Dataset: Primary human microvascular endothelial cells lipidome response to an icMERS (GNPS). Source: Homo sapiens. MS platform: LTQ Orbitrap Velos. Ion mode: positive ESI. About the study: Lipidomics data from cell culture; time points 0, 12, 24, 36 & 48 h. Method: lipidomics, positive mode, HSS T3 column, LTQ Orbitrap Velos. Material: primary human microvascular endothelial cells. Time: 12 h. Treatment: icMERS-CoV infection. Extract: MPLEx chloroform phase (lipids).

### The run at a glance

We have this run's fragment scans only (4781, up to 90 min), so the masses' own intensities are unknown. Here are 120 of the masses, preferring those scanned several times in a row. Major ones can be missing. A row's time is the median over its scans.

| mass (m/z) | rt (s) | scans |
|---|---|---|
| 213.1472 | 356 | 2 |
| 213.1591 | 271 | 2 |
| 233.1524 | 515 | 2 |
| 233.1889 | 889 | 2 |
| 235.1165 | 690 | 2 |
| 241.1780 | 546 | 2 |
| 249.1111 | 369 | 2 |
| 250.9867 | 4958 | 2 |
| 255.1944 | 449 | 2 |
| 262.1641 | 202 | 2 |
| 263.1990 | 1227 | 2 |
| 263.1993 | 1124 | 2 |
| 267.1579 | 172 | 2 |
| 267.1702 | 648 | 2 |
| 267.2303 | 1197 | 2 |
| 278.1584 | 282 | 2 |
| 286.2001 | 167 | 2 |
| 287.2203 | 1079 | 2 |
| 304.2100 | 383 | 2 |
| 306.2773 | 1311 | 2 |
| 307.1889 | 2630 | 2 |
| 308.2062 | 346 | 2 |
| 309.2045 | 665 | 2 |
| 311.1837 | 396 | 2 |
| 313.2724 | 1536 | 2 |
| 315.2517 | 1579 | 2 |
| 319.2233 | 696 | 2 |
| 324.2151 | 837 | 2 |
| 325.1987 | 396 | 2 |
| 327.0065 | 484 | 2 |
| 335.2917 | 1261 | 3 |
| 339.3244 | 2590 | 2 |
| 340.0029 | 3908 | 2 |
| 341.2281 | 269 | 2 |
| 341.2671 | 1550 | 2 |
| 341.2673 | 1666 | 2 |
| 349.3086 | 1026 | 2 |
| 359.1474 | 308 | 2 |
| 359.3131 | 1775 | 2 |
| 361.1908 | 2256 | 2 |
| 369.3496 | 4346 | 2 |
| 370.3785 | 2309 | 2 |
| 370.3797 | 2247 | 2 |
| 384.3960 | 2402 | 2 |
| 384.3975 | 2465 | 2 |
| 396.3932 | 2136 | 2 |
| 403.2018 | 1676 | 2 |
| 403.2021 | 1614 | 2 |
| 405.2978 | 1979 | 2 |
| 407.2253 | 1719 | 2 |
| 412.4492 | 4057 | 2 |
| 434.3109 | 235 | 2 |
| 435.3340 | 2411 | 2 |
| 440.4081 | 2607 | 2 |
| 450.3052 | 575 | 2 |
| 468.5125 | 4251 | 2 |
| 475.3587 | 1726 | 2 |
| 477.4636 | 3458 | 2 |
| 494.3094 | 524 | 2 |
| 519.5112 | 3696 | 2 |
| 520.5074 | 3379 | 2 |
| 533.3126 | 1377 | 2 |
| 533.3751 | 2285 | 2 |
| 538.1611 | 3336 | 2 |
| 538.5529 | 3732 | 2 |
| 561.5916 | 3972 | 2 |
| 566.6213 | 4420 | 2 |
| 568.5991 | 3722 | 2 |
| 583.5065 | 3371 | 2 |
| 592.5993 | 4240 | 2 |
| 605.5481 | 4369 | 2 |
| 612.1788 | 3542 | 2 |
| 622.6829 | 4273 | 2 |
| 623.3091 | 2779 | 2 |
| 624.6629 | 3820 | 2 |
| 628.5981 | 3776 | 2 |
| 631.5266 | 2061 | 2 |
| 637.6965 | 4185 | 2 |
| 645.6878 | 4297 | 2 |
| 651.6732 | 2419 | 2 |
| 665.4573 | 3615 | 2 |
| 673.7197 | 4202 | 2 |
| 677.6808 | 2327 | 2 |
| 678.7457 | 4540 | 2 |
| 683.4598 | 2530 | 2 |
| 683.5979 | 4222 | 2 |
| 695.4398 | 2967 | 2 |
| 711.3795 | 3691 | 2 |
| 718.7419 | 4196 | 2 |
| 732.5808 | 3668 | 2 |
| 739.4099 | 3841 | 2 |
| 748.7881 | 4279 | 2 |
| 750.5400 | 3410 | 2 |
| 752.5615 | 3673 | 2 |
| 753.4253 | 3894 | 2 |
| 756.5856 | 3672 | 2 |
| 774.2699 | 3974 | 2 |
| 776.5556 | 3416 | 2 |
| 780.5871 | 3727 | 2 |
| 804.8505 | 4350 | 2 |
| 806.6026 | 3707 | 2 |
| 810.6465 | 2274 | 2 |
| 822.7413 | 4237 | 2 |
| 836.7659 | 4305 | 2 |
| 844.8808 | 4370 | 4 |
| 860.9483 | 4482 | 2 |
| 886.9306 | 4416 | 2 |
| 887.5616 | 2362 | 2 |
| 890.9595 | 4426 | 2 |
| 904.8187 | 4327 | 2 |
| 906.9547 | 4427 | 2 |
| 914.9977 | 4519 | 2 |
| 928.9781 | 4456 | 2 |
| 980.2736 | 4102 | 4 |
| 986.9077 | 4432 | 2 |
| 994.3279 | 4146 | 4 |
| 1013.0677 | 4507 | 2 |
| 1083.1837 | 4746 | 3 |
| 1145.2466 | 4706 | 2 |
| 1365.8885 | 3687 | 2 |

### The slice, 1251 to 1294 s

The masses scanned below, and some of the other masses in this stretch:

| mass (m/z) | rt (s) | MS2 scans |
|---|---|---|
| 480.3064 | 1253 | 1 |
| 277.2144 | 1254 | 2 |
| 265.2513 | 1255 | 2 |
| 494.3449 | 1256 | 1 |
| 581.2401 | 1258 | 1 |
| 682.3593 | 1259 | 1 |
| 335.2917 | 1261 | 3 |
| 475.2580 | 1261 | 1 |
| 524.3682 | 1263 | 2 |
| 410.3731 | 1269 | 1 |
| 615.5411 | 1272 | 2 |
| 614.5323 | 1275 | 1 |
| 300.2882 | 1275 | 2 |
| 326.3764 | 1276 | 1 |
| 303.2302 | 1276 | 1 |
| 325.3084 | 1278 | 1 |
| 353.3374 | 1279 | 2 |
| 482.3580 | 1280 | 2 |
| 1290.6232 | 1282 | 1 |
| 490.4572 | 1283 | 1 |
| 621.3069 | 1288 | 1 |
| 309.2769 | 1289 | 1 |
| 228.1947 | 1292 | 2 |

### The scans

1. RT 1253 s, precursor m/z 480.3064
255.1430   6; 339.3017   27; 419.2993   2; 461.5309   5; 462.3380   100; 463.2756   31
Tentative composition C23H47NO7P+. A better scan would help confirm this. Some main peaks are unassigned, so the spectrum may be mixed.

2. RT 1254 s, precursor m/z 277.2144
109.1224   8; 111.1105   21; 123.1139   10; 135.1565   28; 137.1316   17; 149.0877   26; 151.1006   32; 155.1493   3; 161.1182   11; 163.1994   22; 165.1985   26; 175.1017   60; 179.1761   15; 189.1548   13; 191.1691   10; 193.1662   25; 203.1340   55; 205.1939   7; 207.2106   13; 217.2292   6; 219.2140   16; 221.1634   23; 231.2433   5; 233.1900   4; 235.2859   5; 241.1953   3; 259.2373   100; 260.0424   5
The ion is C18H29O2+. A better scan would help confirm this. Some main peaks are unassigned, so the spectrum may be mixed.

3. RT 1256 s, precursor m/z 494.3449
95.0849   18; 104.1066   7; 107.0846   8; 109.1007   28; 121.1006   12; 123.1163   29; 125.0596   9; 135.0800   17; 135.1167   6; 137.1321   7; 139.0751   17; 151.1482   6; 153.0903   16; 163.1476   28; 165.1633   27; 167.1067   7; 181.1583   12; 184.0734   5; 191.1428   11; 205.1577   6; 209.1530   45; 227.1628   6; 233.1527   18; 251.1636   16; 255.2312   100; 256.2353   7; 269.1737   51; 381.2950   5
Ion C28H48NO6+, likely [M+NH4]+ of C28H44O6; structure open. Confidence 0.79.
Assigned peaks: 269.1737 = C15H25O4+ | 255.2312 = C16H31O2+ | 251.1636 = C15H23O3+ | 233.1527 = C15H21O2+ | 227.1628 = C13H23O3+ | 209.1530 = C13H21O2+ | 205.1577 = C14H21O+ | 191.1428 = C13H19O+ | 181.1583 = C12H21O+ | 167.1067 = C10H15O2+ | 165.1633 = C12H21+ | 163.1476 = C12H19+ | 153.0903 = C9H13O2+ | 151.1482 = C11H19+ | 139.0751 = C8H11O2+ | 137.1321 = C10H17+ | 135.1167 = C10H15+ | 135.0800 = C9H11O+ | 125.0596 = C7H9O2+ | 123.1163 = C9H15+ | 121.1006 = C9H13+ | 109.1007 = C8H13+ | 107.0846 = C8H11+ | 95.0849 = C7H11+

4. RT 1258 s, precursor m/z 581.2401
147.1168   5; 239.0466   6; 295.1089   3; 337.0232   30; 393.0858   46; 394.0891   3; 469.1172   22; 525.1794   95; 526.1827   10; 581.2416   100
Losses from the precursor: C4H8 to 525.1794. By mass alone: 147.1168 C11H15+. No formula scored well. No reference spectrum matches.

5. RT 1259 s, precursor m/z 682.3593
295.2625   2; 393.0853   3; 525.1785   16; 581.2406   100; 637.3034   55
Losses from the precursor: C2H7N to 637.3034. Ranked ion formulas (unconfirmed): C31H56NO15+ 0.27. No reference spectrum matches.

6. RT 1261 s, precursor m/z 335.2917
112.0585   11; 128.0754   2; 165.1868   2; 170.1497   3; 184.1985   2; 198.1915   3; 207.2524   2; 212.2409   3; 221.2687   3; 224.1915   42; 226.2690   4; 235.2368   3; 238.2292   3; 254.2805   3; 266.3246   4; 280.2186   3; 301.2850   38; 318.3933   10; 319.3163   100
The ion is C22H39O2+. A better scan would help confirm this. Some main peaks are unassigned, so the spectrum may be mixed.

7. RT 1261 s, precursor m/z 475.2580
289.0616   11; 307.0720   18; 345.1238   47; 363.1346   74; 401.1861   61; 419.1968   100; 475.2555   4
Losses from the precursor: C4H8 to 419.1968. Ranked ion formulas (unconfirmed): C27H40O5P+ 0.55. If right, neutral C27H39O5P, [M+H]+. Assuming C27H40O5P+: peaks explained: 419.1968 C23H32O5P+, 401.1861 C23H30O4P+, 363.1346 C19H24O5P+, 345.1238 C19H22O4P+, 307.0720 C15H16O5P+, 289.0616 C15H14O4P+. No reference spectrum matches.

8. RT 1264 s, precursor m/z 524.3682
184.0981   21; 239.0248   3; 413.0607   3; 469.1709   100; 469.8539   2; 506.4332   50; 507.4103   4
Tentative composition C26H55NO7P+. Some main peaks are unassigned, so the spectrum may be mixed.

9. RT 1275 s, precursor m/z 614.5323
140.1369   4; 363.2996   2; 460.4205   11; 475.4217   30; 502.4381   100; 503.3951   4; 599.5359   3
Ranked ion formulas (unconfirmed): C36H72NO6+ 0.41. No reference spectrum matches.

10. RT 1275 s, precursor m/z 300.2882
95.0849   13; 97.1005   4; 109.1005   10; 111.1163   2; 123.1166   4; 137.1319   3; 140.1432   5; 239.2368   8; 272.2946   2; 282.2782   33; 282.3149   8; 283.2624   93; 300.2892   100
Tentatively Palmitoylethanolamide, CCCCCCCCCCCCCCCC(=O)NCCO or a related isomer (C18H37NO2, [M+H]+). Confidence 0.59.
Assigned peaks: 300.2892 = precursor | 283.2624 = C18H35O2+ loss of NH3 | 282.2782 = C18H36NO+ loss of H2O | 239.2368 = C16H31O+ loss of C2H7NO | 140.1432 = C9H18N+ | 123.1166 = C9H15+ | 109.1005 = C8H13+ | 97.1005 = C7H13+ | 95.0849 = C7H11+

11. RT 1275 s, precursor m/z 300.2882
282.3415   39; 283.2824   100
The ion is C18H38NO2+. Some main peaks are unassigned, so the spectrum may be mixed.

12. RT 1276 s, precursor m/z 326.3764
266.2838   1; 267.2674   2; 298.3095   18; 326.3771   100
Tentative composition C22H48N+. A better scan would help confirm this.

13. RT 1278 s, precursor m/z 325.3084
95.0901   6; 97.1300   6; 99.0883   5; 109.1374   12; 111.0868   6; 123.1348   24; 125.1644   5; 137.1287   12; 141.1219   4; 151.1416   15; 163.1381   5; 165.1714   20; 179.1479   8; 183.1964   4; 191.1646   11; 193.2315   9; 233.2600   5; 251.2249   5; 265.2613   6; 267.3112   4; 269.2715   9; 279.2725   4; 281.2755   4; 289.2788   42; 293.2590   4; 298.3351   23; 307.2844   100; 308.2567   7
Tentative composition C21H41O2+. A better scan would help confirm this. Some main peaks are unassigned, so the spectrum may be mixed.

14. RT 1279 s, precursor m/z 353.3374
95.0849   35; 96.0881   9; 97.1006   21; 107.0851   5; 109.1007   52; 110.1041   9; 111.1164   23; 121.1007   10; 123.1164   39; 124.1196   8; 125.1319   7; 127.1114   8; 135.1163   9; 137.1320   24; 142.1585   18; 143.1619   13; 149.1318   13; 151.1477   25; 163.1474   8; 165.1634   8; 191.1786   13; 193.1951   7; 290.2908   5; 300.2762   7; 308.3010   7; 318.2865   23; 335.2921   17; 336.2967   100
By mass alone: 151.1477 C11H19+, 149.1318 C11H17+, 142.1585 C9H20N+, 137.1320 C10H17+, 135.1163 C10H15+, 127.1114 C8H15O+, 125.1319 C9H17+, 123.1164 C9H15+, 121.1007 C9H13+, 111.1164 C8H15+, 109.1007 C8H13+, 107.0851 C8H11+, 97.1006 C7H13+, 95.0849 C7H11+. No formula scored well. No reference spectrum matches.

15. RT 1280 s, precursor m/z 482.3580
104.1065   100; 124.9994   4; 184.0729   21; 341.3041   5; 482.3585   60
Probably LPC O-16:0, C24H52NO6P, as [M+H]+. Confidence 0.83.
Assigned peaks: 482.3585 = precursor | 341.3041 = C21H41O3+ | 184.0729 = C5H15NO4P+ | 104.1065 = C5H14NO+

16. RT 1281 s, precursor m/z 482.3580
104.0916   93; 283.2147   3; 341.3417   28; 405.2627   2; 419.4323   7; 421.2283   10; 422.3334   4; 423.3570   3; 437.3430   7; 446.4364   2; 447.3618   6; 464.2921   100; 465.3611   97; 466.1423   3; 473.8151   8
The ion is C24H53NO6P+. A better scan would help confirm this.

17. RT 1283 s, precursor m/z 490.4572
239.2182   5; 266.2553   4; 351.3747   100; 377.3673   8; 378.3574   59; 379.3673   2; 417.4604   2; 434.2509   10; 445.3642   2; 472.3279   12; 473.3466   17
The ion is C28H56N7+. A better scan would help confirm this.

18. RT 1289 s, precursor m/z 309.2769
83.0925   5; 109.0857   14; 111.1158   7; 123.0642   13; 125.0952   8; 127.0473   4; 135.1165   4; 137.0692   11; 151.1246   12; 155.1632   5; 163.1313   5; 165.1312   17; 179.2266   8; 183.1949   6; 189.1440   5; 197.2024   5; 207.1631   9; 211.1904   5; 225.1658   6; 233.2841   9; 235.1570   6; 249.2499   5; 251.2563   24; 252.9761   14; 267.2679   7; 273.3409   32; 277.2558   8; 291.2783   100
Tentative composition C20H37O2+. A better scan would help confirm this. Some main peaks are unassigned, so the spectrum may be mixed.

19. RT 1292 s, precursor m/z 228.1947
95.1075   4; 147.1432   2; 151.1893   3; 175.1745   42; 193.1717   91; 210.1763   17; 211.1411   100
The ion is C13H26NO2+. A better scan would help confirm this. Some main peaks are unassigned, so the spectrum may be mixed.

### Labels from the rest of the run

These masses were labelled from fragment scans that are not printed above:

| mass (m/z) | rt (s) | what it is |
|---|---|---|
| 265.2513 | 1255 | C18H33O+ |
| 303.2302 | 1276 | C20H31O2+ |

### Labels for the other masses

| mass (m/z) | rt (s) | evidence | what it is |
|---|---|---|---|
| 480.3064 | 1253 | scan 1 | tentatively C23H47NO7P+ (the spectrum may be mixed) |
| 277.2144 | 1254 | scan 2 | probably C18H29O2+ (the spectrum may be mixed) |
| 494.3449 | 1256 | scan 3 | probably C28H44O6 [M+NH4]+ |
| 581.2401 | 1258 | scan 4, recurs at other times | unknown (perhaps background, or a peak's tail) |
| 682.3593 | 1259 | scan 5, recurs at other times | unknown (perhaps background, or a peak's tail) |
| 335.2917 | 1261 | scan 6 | probably C22H39O2+ (the spectrum may be mixed) |
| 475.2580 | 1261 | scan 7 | unknown |
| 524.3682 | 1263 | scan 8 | tentatively C26H55NO7P+ (the spectrum may be mixed) |
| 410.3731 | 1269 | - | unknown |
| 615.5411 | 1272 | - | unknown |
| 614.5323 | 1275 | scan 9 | unknown |
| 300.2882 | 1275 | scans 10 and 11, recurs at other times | tentatively Palmitoylethanolamide or an isomer, C18H37NO2 [M+H]+ (perhaps background, or a peak's tail) |
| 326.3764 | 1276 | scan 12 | tentatively C22H48N+ |
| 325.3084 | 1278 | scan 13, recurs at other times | tentatively C21H41O2+ (the spectrum may be mixed) (perhaps background, or a peak's tail) |
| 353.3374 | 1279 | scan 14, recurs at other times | unknown (perhaps background, or a peak's tail) |
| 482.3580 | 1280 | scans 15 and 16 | likely LPC O-16:0, C24H52NO6P [M+H]+ |
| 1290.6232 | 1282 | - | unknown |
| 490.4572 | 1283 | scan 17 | probably C28H56N7+ |
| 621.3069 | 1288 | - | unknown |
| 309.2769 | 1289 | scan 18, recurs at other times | tentatively C20H37O2+ (the spectrum may be mixed) (perhaps background, or a peak's tail) |
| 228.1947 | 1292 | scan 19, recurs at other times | probably C13H26NO2+ (the spectrum may be mixed) (perhaps background, or a peak's tail) |